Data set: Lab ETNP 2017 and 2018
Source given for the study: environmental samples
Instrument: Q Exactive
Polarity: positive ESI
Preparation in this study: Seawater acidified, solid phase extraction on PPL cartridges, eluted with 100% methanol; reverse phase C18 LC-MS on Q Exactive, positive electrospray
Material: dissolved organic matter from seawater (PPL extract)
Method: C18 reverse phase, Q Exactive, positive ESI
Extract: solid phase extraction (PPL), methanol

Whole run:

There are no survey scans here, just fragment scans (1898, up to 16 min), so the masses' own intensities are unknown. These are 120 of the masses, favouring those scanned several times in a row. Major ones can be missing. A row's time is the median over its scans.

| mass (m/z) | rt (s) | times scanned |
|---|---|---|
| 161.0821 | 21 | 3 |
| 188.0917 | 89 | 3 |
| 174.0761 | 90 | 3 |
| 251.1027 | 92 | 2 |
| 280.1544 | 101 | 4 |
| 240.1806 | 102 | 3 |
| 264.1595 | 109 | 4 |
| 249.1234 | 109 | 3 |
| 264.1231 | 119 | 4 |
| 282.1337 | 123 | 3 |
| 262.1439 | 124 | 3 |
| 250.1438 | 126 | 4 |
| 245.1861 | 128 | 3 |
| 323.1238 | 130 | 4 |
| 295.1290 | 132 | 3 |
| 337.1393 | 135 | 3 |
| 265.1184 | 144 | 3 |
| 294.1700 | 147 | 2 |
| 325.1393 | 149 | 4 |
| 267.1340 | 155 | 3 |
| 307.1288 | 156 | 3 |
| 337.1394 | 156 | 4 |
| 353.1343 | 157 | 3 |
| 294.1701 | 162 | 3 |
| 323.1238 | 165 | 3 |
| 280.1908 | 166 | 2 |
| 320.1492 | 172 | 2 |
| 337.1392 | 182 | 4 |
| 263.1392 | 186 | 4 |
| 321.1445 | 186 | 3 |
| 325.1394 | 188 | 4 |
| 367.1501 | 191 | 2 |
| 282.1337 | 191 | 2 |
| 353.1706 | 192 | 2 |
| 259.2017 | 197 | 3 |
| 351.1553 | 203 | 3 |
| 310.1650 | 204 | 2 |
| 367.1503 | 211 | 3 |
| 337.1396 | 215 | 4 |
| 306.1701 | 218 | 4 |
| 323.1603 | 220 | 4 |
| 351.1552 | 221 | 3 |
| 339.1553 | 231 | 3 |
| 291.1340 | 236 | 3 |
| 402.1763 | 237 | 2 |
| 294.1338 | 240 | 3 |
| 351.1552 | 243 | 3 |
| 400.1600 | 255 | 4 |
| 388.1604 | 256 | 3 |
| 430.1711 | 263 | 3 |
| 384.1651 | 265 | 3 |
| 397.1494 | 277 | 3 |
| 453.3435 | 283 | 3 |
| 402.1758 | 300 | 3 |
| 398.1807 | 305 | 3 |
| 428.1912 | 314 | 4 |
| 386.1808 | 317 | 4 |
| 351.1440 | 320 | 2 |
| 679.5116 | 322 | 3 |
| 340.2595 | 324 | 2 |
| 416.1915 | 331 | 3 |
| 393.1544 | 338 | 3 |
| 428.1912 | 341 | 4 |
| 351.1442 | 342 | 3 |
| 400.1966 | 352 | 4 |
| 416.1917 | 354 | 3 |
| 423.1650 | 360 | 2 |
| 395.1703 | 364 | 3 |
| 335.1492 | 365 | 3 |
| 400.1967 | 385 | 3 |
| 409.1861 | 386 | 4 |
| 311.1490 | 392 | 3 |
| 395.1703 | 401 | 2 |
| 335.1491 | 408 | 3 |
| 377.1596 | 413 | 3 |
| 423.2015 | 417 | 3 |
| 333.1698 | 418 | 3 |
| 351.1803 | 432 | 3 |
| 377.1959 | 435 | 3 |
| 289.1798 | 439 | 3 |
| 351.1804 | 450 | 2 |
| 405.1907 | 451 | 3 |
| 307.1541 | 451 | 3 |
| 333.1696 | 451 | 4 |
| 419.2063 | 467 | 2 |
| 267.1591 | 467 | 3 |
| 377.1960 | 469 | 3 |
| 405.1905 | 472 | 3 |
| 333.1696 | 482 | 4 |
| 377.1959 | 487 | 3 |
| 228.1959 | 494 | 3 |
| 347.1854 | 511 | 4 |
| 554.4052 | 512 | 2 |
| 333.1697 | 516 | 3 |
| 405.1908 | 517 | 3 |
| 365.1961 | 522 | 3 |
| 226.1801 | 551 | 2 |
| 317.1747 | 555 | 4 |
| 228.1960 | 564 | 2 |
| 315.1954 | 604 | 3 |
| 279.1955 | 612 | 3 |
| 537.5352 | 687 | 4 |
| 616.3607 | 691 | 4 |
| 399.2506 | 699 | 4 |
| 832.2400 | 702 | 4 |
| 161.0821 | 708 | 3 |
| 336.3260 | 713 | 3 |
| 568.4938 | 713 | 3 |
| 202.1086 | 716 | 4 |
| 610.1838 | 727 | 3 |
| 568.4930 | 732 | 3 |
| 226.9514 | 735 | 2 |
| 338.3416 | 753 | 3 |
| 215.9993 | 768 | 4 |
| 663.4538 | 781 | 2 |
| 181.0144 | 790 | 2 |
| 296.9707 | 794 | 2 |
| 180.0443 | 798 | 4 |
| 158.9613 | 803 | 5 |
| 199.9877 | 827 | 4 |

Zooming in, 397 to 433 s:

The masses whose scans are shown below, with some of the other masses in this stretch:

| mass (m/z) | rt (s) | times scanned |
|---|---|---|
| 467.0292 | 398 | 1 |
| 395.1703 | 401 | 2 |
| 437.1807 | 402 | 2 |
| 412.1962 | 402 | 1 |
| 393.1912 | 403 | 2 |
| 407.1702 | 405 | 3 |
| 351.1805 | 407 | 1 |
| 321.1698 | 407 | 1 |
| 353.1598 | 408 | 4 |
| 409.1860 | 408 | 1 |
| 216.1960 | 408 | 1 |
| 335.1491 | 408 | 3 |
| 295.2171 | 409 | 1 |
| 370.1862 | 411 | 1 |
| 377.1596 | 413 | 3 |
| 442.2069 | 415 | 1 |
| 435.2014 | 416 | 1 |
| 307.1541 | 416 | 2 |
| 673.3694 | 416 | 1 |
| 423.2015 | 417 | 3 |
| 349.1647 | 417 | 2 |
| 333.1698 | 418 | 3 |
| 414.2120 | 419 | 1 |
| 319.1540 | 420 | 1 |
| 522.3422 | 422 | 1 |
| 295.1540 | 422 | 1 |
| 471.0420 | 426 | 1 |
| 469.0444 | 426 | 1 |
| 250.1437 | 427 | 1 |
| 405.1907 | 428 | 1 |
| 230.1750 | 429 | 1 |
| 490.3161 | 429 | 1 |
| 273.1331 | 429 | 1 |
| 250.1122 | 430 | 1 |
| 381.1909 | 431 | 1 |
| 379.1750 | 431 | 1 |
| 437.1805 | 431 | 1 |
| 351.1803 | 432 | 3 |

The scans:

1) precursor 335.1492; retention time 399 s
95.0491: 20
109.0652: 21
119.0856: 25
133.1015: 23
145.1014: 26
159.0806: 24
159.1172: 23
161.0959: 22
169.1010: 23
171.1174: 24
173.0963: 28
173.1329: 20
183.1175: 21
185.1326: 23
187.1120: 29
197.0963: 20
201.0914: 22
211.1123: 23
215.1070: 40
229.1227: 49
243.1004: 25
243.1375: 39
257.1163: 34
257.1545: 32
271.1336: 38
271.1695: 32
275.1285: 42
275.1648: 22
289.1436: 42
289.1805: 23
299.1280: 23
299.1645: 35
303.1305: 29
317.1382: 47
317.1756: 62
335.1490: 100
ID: Ion formula C18H23O6+; adduct and structure open. Confidence 0.99.
Peaks: 95.0491 = C6H7O+ | 109.0652 = C7H9O+ | 119.0856 = C9H11+ | 133.1015 = C10H13+ | 145.1014 = C11H13+ | 159.0806 = C11H11O+ | 159.1172 = C12H15+ | 161.0959 = C11H13O+ | 169.1010 = C13H13+ | 171.1174 = C13H15+ | 173.0963 = C12H13O+ | 173.1329 = C13H17+ | 183.1175 = C14H15+ | 185.1326 = C14H17+ | 187.1120 = C13H15O+ | 197.0963 = C14H13O+ | 201.0914 = C13H13O2+ | 211.1123 = C15H15O+ | 215.1070 = C14H15O2+ | 229.1227 = C15H17O2+ | 243.1375 = C16H19O2+ (C2H4O4 lost) | 257.1545 = C17H21O2+ (CH2O4 lost) | 271.1336 = C17H19O3+ (CH2O2 + H2O lost) | 275.1285 = C16H19O4+ (C2H4O2 lost) | 289.1436 = C17H21O4+ (CH2O2 lost) | 299.1280 = C18H19O4+ (2 H2O lost) | 317.1382 = C18H21O5+ (H2O lost) | 335.1490 = C18H23O6+ (precursor)

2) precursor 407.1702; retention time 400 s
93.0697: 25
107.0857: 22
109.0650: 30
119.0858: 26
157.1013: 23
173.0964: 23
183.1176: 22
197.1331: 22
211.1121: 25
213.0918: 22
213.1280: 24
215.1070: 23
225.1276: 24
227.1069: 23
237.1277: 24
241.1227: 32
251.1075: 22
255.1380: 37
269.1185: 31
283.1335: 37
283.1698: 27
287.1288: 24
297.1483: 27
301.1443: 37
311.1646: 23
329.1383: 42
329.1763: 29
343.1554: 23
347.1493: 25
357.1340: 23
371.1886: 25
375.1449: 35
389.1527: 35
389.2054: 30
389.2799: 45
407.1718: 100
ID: Ion C21H27O8+, likely [M+H]+ of C21H26O8; structure open. Confidence 0.81.
Peaks: 93.0697 = C7H9+ | 107.0857 = C8H11+ | 109.0650 = C7H9O+ | 119.0858 = C9H11+ | 157.1013 = C12H13+ | 173.0964 = C12H13O+ | 183.1176 = C14H15+ | 197.1331 = C15H17+ | 211.1121 = C15H15O+ | 213.0918 = C14H13O2+ | 213.1280 = C15H17O+ | 215.1070 = C14H15O2+ | 225.1276 = C16H17O+ | 227.1069 = C15H15O2+ | 237.1277 = C17H17O+ | 241.1227 = C16H17O2+ | 255.1380 = C17H19O2+ | 283.1335 = C18H19O3+ | 283.1698 = C19H23O2+ | 287.1288 = C17H19O4+ | 297.1483 = C19H21O3+ | 301.1443 = C18H21O4+ | 311.1646 = C20H23O3+ (CH4O5 lost) | 329.1383 = C19H21O5+ (C2H6O3 lost) | 347.1493 = C19H23O6+ (C2H4O2 lost) | 357.1340 = C20H21O6+ | 375.1449 = C20H23O7+ (CH4O lost) | 407.1718 = C21H27O8+ (precursor)

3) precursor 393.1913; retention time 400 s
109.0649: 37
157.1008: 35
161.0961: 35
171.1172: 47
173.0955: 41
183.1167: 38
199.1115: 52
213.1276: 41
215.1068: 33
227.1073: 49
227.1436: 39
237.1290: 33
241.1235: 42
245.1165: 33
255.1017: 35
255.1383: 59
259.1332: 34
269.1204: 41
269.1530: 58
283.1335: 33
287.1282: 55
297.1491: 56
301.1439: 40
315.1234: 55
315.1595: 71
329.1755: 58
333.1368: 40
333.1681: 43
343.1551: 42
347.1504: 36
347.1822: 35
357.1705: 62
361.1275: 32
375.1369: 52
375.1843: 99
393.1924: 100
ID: Ion formula probably C21H29O7+. Confidence 0.81.
Chance of each structure for C21H28O7 [M+H]+: COC1=C(C)C2CC(=O)OC3C(O)C4C(C)CC(O)C(=O)C4(C)C(C1=O)C23C: 16% | Nothospondin, COC1=C(C)C2CC(=O)OC3CC4C(C)C(O)C(O)C(=O)C4(C)C(C1=O)C32C: 7% | something else: 77%
Peaks: 109.0649 = C7H9O+ | 157.1008 = C12H13+ | 161.0961 = C11H13O+ | 171.1172 = C13H15+ | 173.0955 = C12H13O+ | 183.1167 = C14H15+ | 199.1115 = C14H15O+ | 213.1276 = C15H17O+ | 215.1068 = C14H15O2+ | 227.1073 = C15H15O2+ | 227.1436 = C16H19O+ | 245.1165 = C15H17O3+ | 255.1383 = C17H19O2+ | 259.1332 = C16H19O3+ | 269.1530 = C18H21O2+ | 283.1335 = C18H19O3+ | 287.1282 = C17H19O4+ | 297.1491 = C19H21O3+ | 301.1439 = C18H21O4+ (C3H8O3 lost) | 315.1234 = C18H19O5+ | 315.1595 = C19H23O4+ (C2H6O3 lost) | 329.1755 = C20H25O4+ (CH2O2 + H2O lost) | 343.1551 = C20H23O5+ | 357.1705 = C21H25O5+ (2 H2O lost) | 393.1924 = C21H29O7+ (precursor)

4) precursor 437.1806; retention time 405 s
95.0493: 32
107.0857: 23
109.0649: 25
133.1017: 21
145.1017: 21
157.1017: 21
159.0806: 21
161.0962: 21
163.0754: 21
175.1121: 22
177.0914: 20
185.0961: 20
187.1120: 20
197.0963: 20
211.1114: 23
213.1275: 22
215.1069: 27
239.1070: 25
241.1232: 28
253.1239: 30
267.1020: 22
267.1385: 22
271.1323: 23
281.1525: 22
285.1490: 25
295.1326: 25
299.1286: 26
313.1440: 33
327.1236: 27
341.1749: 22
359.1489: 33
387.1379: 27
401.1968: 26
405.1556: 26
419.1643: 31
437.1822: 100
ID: Ion formula probably C22H29O9+. Confidence 0.72.
Peaks: 95.0493 = C6H7O+ | 107.0857 = C8H11+ | 109.0649 = C7H9O+ | 133.1017 = C10H13+ | 145.1017 = C11H13+ | 157.1017 = C12H13+ | 159.0806 = C11H11O+ | 161.0962 = C11H13O+ | 163.0754 = C10H11O2+ | 175.1121 = C12H15O+ | 177.0914 = C11H13O2+ | 185.0961 = C13H13O+ | 187.1120 = C13H15O+ | 197.0963 = C14H13O+ | 211.1114 = C15H15O+ | 213.1275 = C15H17O+ | 215.1069 = C14H15O2+ | 239.1070 = C16H15O2+ | 241.1232 = C16H17O2+ | 267.1385 = C18H19O2+ | 271.1323 = C17H19O3+ | 285.1490 = C18H21O3+ | 295.1326 = C19H19O3+ | 299.1286 = C18H19O4+ | 313.1440 = C19H21O4+ | 327.1236 = C19H19O5+ | 341.1749 = C21H25O4+ (CH4O5 lost) | 359.1489 = C20H23O6+ (C2H6O3 lost) | 405.1556 = C21H25O8+ (CH4O lost) | 437.1822 = C22H29O9+ (precursor)

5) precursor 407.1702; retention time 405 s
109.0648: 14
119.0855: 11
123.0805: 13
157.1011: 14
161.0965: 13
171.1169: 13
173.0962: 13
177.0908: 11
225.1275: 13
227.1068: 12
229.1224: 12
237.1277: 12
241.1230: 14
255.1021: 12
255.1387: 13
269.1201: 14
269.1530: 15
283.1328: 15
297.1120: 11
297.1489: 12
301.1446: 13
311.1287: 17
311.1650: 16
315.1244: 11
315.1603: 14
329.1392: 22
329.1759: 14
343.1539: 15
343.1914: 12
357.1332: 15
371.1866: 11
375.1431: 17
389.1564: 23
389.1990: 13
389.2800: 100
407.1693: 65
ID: Ion C21H27O8+, likely [M+H]+ of C21H26O8; structure open. Confidence 0.83.
Peaks: 109.0648 = C7H9O+ | 119.0855 = C9H11+ | 123.0805 = C8H11O+ | 157.1011 = C12H13+ | 161.0965 = C11H13O+ | 171.1169 = C13H15+ | 173.0962 = C12H13O+ | 177.0908 = C11H13O2+ | 225.1275 = C16H17O+ | 227.1068 = C15H15O2+ | 229.1224 = C15H17O2+ | 237.1277 = C17H17O+ | 241.1230 = C16H17O2+ | 255.1021 = C16H15O3+ | 255.1387 = C17H19O2+ | 269.1530 = C18H21O2+ | 283.1328 = C18H19O3+ | 297.1120 = C18H17O4+ | 297.1489 = C19H21O3+ | 311.1287 = C19H19O4+ | 311.1650 = C20H23O3+ (CH4O5 lost) | 329.1392 = C19H21O5+ (C2H6O3 lost) | 329.1759 = C20H25O4+ (CH2O4 lost) | 343.1539 = C20H23O5+ (CH2O2 + H2O lost) | 357.1332 = C20H21O6+ | 375.1431 = C20H23O7+ (CH4O lost) | 407.1693 = C21H27O8+ (precursor)

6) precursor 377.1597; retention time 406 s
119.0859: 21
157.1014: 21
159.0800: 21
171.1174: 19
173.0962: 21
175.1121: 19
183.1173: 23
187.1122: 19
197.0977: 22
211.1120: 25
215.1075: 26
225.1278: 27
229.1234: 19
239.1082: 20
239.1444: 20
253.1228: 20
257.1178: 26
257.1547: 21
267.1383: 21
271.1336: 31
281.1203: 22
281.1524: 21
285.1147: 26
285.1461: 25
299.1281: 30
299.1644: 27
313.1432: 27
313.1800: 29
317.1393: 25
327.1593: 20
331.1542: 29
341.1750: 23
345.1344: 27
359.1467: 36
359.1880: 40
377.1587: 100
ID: Ion formula C20H25O7+; adduct and structure open. Confidence 1.00.
Peaks: 119.0859 = C9H11+ | 157.1014 = C12H13+ | 159.0800 = C11H11O+ | 171.1174 = C13H15+ | 173.0962 = C12H13O+ | 175.1121 = C12H15O+ | 183.1173 = C14H15+ | 187.1122 = C13H15O+ | 211.1120 = C15H15O+ | 215.1075 = C14H15O2+ | 225.1278 = C16H17O+ | 253.1228 = C17H17O2+ | 257.1178 = C16H17O3+ | 257.1547 = C17H21O2+ | 267.1383 = C18H19O2+ | 271.1336 = C17H19O3+ | 299.1281 = C18H19O4+ (C2H6O3 lost) | 299.1644 = C19H23O3+ (CH2O4 lost) | 313.1432 = C19H21O4+ (CH2O2 + H2O lost) | 317.1393 = C18H21O5+ (C2H4O2 lost) | 331.1542 = C19H23O5+ (CH2O2 lost) | 345.1344 = C19H21O6+ (CH4O lost) | 377.1587 = C20H25O7+ (precursor)

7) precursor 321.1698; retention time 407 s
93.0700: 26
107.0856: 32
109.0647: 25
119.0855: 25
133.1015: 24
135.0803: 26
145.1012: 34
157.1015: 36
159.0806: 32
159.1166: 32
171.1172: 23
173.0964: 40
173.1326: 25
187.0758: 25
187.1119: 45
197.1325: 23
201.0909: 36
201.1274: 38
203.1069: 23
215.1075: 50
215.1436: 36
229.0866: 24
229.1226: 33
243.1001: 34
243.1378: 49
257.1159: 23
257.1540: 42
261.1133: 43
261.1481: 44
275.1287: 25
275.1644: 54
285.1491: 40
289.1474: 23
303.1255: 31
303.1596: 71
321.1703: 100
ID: Ion C18H25O5+, likely [M+H]+ of C18H24O5; structure open. Confidence 0.87.
Peaks: 93.0700 = C7H9+ | 107.0856 = C8H11+ | 109.0647 = C7H9O+ | 119.0855 = C9H11+ | 133.1015 = C10H13+ | 135.0803 = C9H11O+ | 145.1012 = C11H13+ | 157.1015 = C12H13+ | 159.0806 = C11H11O+ | 159.1166 = C12H15+ | 171.1172 = C13H15+ | 173.0964 = C12H13O+ | 173.1326 = C13H17+ | 187.0758 = C12H11O2+ | 187.1119 = C13H15O+ | 197.1325 = C15H17+ | 201.0909 = C13H13O2+ | 201.1274 = C14H17O+ | 203.1069 = C13H15O2+ | 215.1075 = C14H15O2+ | 215.1436 = C15H19O+ | 229.1226 = C15H17O2+ (C3H8O3 lost) | 243.1378 = C16H19O2+ (C2H6O3 lost) | 257.1540 = C17H21O2+ (CH2O2 + H2O lost) | 261.1133 = C15H17O4+ (C3H8O lost) | 261.1481 = C16H21O3+ (C2H4O2 lost) | 275.1287 = C16H19O4+ (C2H6O lost) | 275.1644 = C17H23O3+ (CH2O2 lost) | 285.1491 = C18H21O3+ (2 H2O lost) | 303.1596 = C18H23O4+ (H2O lost) | 321.1703 = C18H25O5+ (precursor)

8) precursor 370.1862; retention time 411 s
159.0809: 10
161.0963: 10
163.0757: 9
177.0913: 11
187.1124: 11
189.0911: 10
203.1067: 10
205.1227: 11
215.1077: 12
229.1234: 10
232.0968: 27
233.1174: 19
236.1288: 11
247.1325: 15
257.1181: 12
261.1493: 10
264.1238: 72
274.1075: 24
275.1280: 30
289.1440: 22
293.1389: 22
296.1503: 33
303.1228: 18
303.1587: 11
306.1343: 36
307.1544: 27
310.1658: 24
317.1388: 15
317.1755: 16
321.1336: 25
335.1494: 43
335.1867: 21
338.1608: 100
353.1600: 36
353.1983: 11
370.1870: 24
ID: Ion formula C18H28NO7+; adduct and structure open. Confidence 1.00.
Peaks: 159.0809 = C11H11O+ | 161.0963 = C11H13O+ | 163.0757 = C10H11O2+ | 177.0913 = C11H13O2+ | 187.1124 = C13H15O+ | 189.0911 = C12H13O2+ | 203.1067 = C13H15O2+ | 205.1227 = C13H17O2+ | 229.1234 = C15H17O2+ | 233.1174 = C14H17O3+ | 236.1288 = C13H18NO3+ | 247.1325 = C15H19O3+ | 257.1181 = C16H17O3+ | 261.1493 = C16H21O3+ | 264.1238 = C14H18NO4+ | 274.1075 = C15H16NO4+ | 275.1280 = C16H19O4+ | 289.1440 = C17H21O4+ | 293.1389 = C16H21O5+ (C2H7NO2 lost) | 296.1503 = C15H22NO5+ (C3H6O2 lost) | 303.1228 = C17H19O5+ | 306.1343 = C16H20NO5+ | 307.1544 = C17H23O5+ (CH5NO2 lost) | 310.1658 = C16H24NO5+ (C2H4O2 lost) | 317.1388 = C18H21O5+ (2 H2O + NH3 lost) | 321.1336 = C17H21O6+ | 335.1494 = C18H23O6+ (H2O + NH3 lost) | 338.1608 = C17H24NO6+ (CH4O lost) | 353.1600 = C18H25O7+ (NH3 lost) | 370.1870 = C18H28NO7+ (precursor)

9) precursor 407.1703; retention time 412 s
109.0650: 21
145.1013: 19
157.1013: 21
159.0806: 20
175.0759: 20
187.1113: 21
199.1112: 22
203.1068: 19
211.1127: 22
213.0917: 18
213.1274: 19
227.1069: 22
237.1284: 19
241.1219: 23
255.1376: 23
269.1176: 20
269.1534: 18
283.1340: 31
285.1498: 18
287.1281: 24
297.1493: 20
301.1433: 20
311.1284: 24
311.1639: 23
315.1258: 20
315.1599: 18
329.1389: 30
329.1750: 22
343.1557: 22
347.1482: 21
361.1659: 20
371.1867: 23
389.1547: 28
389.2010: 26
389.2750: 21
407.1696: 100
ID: Ion C21H27O8+, likely [M+H]+ of C21H26O8; structure open. Confidence 0.73.
Peaks: 109.0650 = C7H9O+ | 145.1013 = C11H13+ | 157.1013 = C12H13+ | 159.0806 = C11H11O+ | 175.0759 = C11H11O2+ | 187.1113 = C13H15O+ | 199.1112 = C14H15O+ | 203.1068 = C13H15O2+ | 211.1127 = C15H15O+ | 213.0917 = C14H13O2+ | 213.1274 = C15H17O+ | 227.1069 = C15H15O2+ | 237.1284 = C17H17O+ | 241.1219 = C16H17O2+ | 255.1376 = C17H19O2+ | 269.1176 = C17H17O3+ | 269.1534 = C18H21O2+ | 287.1281 = C17H19O4+ | 297.1493 = C19H21O3+ | 301.1433 = C18H21O4+ | 311.1284 = C19H19O4+ | 311.1639 = C20H23O3+ (CH4O5 lost) | 315.1599 = C19H23O4+ (C2H4O4 lost) | 329.1389 = C19H21O5+ (C2H6O3 lost) | 329.1750 = C20H25O4+ (CH2O4 lost) | 347.1482 = C19H23O6+ (C2H4O2 lost) | 361.1659 = C20H25O6+ (CH2O2 lost) | 407.1696 = C21H27O8+ (precursor)

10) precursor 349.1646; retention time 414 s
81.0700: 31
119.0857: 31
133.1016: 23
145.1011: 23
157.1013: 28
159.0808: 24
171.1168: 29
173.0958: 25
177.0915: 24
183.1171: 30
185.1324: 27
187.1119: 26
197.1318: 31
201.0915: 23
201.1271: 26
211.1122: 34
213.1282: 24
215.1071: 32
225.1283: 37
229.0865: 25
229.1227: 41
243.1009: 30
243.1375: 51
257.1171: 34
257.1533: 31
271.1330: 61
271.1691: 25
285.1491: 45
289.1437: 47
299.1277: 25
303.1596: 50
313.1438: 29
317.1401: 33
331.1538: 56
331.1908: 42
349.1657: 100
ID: Ion formula C19H25O6+; adduct and structure open. Confidence 1.00.
Peaks: 81.0700 = C6H9+ | 119.0857 = C9H11+ | 133.1016 = C10H13+ | 145.1011 = C11H13+ | 157.1013 = C12H13+ | 159.0808 = C11H11O+ | 171.1168 = C13H15+ | 173.0958 = C12H13O+ | 177.0915 = C11H13O2+ | 183.1171 = C14H15+ | 185.1324 = C14H17+ | 187.1119 = C13H15O+ | 197.1318 = C15H17+ | 201.0915 = C13H13O2+ | 201.1271 = C14H17O+ | 211.1122 = C15H15O+ | 213.1282 = C15H17O+ | 215.1071 = C14H15O2+ | 225.1283 = C16H17O+ | 229.0865 = C14H13O3+ | 229.1227 = C15H17O2+ | 243.1009 = C15H15O3+ | 243.1375 = C16H19O2+ | 257.1171 = C16H17O3+ (C3H8O3 lost) | 257.1533 = C17H21O2+ (C2H4O4 lost) | 271.1330 = C17H19O3+ (C2H6O3 lost) | 271.1691 = C18H23O2+ (CH2O4 lost) | 285.1491 = C18H21O3+ (CH2O2 + H2O lost) | 289.1437 = C17H21O4+ (C2H4O2 lost) | 299.1277 = C18H19O4+ | 303.1596 = C18H23O4+ (CH2O2 lost) | 313.1438 = C19H21O4+ (2 H2O lost) | 331.1538 = C19H23O5+ (H2O lost) | 349.1657 = C19H25O6+ (precursor)

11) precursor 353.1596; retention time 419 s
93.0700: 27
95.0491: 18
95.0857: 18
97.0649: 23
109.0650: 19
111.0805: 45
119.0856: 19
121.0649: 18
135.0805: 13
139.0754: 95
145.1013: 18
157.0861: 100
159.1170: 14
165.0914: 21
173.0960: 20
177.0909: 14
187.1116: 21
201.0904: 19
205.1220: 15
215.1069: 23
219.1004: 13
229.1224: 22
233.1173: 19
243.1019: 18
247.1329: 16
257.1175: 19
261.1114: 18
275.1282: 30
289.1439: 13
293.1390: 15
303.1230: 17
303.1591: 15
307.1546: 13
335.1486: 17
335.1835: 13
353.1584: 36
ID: Ion C18H25O7+, likely [M+H]+ of C18H24O7; structure open. Confidence 0.85.
Peaks: 93.0700 = C7H9+ | 95.0491 = C6H7O+ | 95.0857 = C7H11+ | 97.0649 = C6H9O+ | 109.0650 = C7H9O+ | 111.0805 = C7H11O+ | 119.0856 = C9H11+ | 121.0649 = C8H9O+ | 135.0805 = C9H11O+ | 139.0754 = C8H11O2+ | 145.1013 = C11H13+ | 157.0861 = C8H13O3+ | 159.1170 = C12H15+ | 165.0914 = C10H13O2+ | 173.0960 = C12H13O+ | 177.0909 = C11H13O2+ | 187.1116 = C13H15O+ | 201.0904 = C13H13O2+ | 205.1220 = C13H17O2+ | 215.1069 = C14H15O2+ | 229.1224 = C15H17O2+ | 233.1173 = C14H17O3+ | 243.1019 = C15H15O3+ | 247.1329 = C15H19O3+ | 257.1175 = C16H17O3+ | 261.1114 = C15H17O4+ (C3H8O3 lost) | 275.1282 = C16H19O4+ (C2H6O3 lost) | 289.1439 = C17H21O4+ (CH2O2 + H2O lost) | 293.1390 = C16H21O5+ (C2H4O2 lost) | 303.1230 = C17H19O5+ | 307.1546 = C17H23O5+ (CH2O2 lost) | 335.1486 = C18H23O6+ (H2O lost) | 353.1584 = C18H25O7+ (precursor)

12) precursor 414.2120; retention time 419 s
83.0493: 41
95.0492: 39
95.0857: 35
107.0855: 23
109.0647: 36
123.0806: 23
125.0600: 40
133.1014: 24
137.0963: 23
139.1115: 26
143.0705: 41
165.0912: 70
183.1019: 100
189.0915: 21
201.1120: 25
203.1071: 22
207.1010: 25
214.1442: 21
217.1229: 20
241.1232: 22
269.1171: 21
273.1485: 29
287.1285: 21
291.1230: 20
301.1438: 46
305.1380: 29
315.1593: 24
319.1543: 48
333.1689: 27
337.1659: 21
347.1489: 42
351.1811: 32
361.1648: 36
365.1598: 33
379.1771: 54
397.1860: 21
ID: Ion formula C20H32NO8+; adduct and structure open. Confidence 1.00.
Peaks: 83.0493 = C5H7O+ | 95.0492 = C6H7O+ | 95.0857 = C7H11+ | 107.0855 = C8H11+ | 109.0647 = C7H9O+ | 123.0806 = C8H11O+ | 125.0600 = C7H9O2+ | 133.1014 = C10H13+ | 137.0963 = C9H13O+ | 139.1115 = C9H15O+ | 143.0705 = C7H11O3+ | 165.0912 = C10H13O2+ | 183.1019 = C10H15O3+ | 189.0915 = C12H13O2+ | 201.1120 = C10H17O4+ | 203.1071 = C13H15O2+ | 207.1010 = C12H15O3+ | 214.1442 = C11H20NO3+ | 217.1229 = C14H17O2+ | 269.1171 = C17H17O3+ | 273.1485 = C17H21O3+ | 287.1285 = C17H19O4+ | 301.1438 = C18H21O4+ | 305.1380 = C17H21O5+ | 315.1593 = C19H23O4+ | 319.1543 = C18H23O5+ | 333.1689 = C19H25O5+ | 347.1489 = C19H23O6+ | 351.1811 = C19H27O6+ (CH5NO2 lost) | 361.1648 = C20H25O6+ (2 H2O + NH3 lost) | 365.1598 = C19H25O7+ | 397.1860 = C20H29O8+ (NH3 lost)

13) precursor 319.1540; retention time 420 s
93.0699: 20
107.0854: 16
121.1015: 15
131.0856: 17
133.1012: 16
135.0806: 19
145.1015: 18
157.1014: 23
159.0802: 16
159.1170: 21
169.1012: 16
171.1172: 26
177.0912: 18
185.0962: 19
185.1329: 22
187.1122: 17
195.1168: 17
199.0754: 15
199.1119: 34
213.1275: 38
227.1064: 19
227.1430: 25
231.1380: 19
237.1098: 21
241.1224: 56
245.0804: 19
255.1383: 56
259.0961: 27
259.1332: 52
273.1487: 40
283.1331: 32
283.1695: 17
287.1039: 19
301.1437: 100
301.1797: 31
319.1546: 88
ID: Ion formula C18H23O5+; adduct and structure open. Confidence 1.00.
Peaks: 93.0699 = C7H9+ | 107.0854 = C8H11+ | 121.1015 = C9H13+ | 131.0856 = C10H11+ | 133.1012 = C10H13+ | 135.0806 = C9H11O+ | 145.1015 = C11H13+ | 157.1014 = C12H13+ | 159.0802 = C11H11O+ | 159.1170 = C12H15+ | 169.1012 = C13H13+ | 171.1172 = C13H15+ | 177.0912 = C11H13O2+ | 185.0962 = C13H13O+ | 185.1329 = C14H17+ | 187.1122 = C13H15O+ | 195.1168 = C15H15+ | 199.0754 = C13H11O2+ | 199.1119 = C14H15O+ | 213.1275 = C15H17O+ | 227.1064 = C15H15O2+ (C3H8O3 lost) | 227.1430 = C16H19O+ (C2H4O4 lost) | 231.1380 = C15H19O2+ (C3H4O3 lost) | 241.1224 = C16H17O2+ (C2H6O3 lost) | 245.0804 = C14H13O4+ (C4H10O lost) | 255.1383 = C17H19O2+ (CH2O2 + H2O lost) | 259.0961 = C15H15O4+ (C3H8O lost) | 259.1332 = C16H19O3+ (C2H4O2 lost) | 273.1487 = C17H21O3+ (CH2O2 lost) | 283.1331 = C18H19O3+ (2 H2O lost) | 301.1437 = C18H21O4+ (H2O lost) | 319.1546 = C18H23O5+ (precursor)

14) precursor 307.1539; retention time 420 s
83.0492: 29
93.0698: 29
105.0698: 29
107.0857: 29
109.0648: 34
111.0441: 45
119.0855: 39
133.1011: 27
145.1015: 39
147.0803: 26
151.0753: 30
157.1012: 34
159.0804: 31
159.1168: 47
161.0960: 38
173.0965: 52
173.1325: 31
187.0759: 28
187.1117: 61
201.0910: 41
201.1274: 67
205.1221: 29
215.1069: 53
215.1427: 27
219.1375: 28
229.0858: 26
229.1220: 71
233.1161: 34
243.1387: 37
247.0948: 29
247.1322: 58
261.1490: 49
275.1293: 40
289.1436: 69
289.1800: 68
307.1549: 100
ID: Ion formula C17H23O5+; adduct and structure open. Confidence 1.00.
Peaks: 83.0492 = C5H7O+ | 93.0698 = C7H9+ | 105.0698 = C8H9+ | 107.0857 = C8H11+ | 109.0648 = C7H9O+ | 111.0441 = C6H7O2+ | 119.0855 = C9H11+ | 133.1011 = C10H13+ | 145.1015 = C11H13+ | 147.0803 = C10H11O+ | 151.0753 = C9H11O2+ | 157.1012 = C12H13+ | 159.0804 = C11H11O+ | 159.1168 = C12H15+ | 161.0960 = C11H13O+ | 173.0965 = C12H13O+ | 173.1325 = C13H17+ | 187.0759 = C12H11O2+ | 187.1117 = C13H15O+ | 201.0910 = C13H13O2+ | 201.1274 = C14H17O+ | 205.1221 = C13H17O2+ | 215.1069 = C14H15O2+ (C3H8O3 lost) | 215.1427 = C15H19O+ (C2H4O4 lost) | 219.1375 = C14H19O2+ (C3H4O3 lost) | 229.0858 = C14H13O3+ | 229.1220 = C15H17O2+ (C2H6O3 lost) | 243.1387 = C16H19O2+ (CH2O2 + H2O lost) | 247.1322 = C15H19O3+ (C2H4O2 lost) | 261.1490 = C16H21O3+ (CH2O2 lost) | 289.1436 = C17H21O4+ (H2O lost) | 307.1549 = C17H23O5+ (precursor)

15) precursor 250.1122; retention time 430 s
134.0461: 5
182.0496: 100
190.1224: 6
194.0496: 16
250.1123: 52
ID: [M+H]+ of C11H15N5S, probably N-(3-methylbut-2-enyl)-2-methylsulfanyl-7H-purin-6-amine, CSc1nc(NCC=C(C)C)c2[nH]cnc2n1. Confidence 0.76. Likely class: Imidazopyrimidines.
Chance of each structure for C11H15N5S [M+H]+: N-(3-methylbut-2-enyl)-2-methylsulfanyl-7H-purin-6-amine, CSc1nc(NCC=C(C)C)c2[nH]cnc2n1: 76% | something else: 24%
Peaks: 134.0461 = C5H4N5+ | 182.0496 = C6H8N5S+ (C5H8 lost) | 194.0496 = C7H8N5S+ (C4H8 lost) | 250.1123 = C11H16N5S+ (precursor)

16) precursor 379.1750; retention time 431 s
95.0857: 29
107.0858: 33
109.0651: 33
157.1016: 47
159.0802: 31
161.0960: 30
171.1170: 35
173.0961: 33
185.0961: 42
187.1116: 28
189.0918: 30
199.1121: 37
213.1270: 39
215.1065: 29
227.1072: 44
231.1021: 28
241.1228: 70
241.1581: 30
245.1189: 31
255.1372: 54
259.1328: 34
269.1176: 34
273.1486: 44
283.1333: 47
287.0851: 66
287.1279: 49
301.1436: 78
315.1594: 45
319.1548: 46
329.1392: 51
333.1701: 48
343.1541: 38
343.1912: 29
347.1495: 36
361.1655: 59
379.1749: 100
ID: Ion C20H27O7+, likely [M+H]+ of C20H26O7; structure open. Confidence 0.89.
Peaks: 95.0857 = C7H11+ | 107.0858 = C8H11+ | 109.0651 = C7H9O+ | 157.1016 = C12H13+ | 159.0802 = C11H11O+ | 161.0960 = C11H13O+ | 171.1170 = C13H15+ | 173.0961 = C12H13O+ | 185.0961 = C13H13O+ | 187.1116 = C13H15O+ | 189.0918 = C12H13O2+ | 199.1121 = C14H15O+ | 213.1270 = C15H17O+ | 215.1065 = C14H15O2+ | 227.1072 = C15H15O2+ | 231.1021 = C14H15O3+ | 241.1228 = C16H17O2+ | 241.1581 = C17H21O+ | 255.1372 = C17H19O2+ | 259.1328 = C16H19O3+ | 269.1176 = C17H17O3+ | 273.1486 = C17H21O3+ | 283.1333 = C18H19O3+ | 287.1279 = C17H19O4+ (C3H8O3 lost) | 301.1436 = C18H21O4+ (C2H6O3 lost) | 315.1594 = C19H23O4+ (CH2O2 + H2O lost) | 319.1548 = C18H23O5+ (C2H4O2 lost) | 329.1392 = C19H21O5+ | 333.1701 = C19H25O5+ (CH2O2 lost) | 343.1541 = C20H23O5+ (2 H2O lost) | 347.1495 = C19H23O6+ (CH4O lost) | 361.1655 = C20H25O6+ (H2O lost) | 379.1749 = C20H27O7+ (precursor)

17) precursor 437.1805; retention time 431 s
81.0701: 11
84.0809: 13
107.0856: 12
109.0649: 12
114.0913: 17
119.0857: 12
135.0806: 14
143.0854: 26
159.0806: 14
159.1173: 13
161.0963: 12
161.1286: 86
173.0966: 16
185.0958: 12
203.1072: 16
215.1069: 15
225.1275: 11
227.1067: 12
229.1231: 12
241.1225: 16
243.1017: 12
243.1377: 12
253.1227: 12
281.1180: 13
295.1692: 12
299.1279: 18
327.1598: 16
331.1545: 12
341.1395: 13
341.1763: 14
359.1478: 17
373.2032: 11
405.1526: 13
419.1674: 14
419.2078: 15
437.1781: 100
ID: Fragments with one fitting formula: 161.1286 C7H17N2O2+, 159.1173 C12H15+, 143.0854 C11H11+, 135.0806 C9H11O+, 119.0857 C9H11+, 114.0913 C6H12NO+, 109.0649 C7H9O+, 107.0856 C8H11+, 84.0809 C5H10N+, 81.0701 C6H9+.

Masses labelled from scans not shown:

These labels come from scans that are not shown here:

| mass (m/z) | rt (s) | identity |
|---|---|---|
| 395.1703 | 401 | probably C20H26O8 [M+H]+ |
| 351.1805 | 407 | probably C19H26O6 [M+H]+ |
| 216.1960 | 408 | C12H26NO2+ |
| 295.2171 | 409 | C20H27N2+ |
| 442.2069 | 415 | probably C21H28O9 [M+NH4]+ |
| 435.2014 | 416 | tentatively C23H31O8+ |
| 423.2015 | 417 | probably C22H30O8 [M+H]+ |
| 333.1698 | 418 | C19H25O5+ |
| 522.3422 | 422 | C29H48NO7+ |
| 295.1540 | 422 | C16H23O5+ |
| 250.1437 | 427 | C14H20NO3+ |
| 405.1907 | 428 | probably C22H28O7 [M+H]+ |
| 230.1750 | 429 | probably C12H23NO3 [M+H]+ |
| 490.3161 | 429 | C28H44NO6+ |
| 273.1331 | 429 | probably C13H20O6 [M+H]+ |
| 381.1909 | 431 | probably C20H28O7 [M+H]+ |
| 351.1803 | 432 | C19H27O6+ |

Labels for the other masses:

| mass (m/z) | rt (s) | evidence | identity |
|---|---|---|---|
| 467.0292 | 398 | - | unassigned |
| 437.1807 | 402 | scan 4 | tentatively C22H29O9+ |
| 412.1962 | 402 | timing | probably [M+NH4]+ of the molecule that gives 395.1703 (C20H26O8) |
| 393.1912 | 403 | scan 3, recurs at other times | tentatively C21H29O7+ (perhaps background, or a peak's tail) |
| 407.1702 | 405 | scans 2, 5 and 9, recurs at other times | probably C21H26O8 [M+H]+ (perhaps background, or a peak's tail) |
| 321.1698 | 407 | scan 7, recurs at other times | probably C18H24O5 [M+H]+ (perhaps background, or a peak's tail) |
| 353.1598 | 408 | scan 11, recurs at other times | probably C18H24O7 [M+H]+ (perhaps background, or a peak's tail) |
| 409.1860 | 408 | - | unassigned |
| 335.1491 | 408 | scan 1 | C18H23O6+ |
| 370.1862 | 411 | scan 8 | C18H28NO7+ |
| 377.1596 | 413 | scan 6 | C20H25O7+ |
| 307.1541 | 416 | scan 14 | C17H23O5+ |
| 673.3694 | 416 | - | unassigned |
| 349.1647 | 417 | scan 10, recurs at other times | C19H25O6+ (perhaps background, or a peak's tail) |
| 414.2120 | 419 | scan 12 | C20H32NO8+ |
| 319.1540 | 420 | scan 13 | C18H23O5+ |
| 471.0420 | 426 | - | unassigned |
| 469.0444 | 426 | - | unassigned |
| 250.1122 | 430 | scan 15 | likely N-(3-methylbut-2-enyl)-2-methylsulfanyl-7H-purin-6-amine, C11H15N5S [M+H]+ |
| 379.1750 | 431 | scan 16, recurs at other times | probably C20H26O7 [M+H]+ (perhaps background, or a peak's tail) |
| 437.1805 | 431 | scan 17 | unassigned |

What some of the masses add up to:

- At 401 s, 2 masses probably come from one molecule, C20H26O8: 395.1703 [M+H]+ and 412.1962 [M+NH4]+.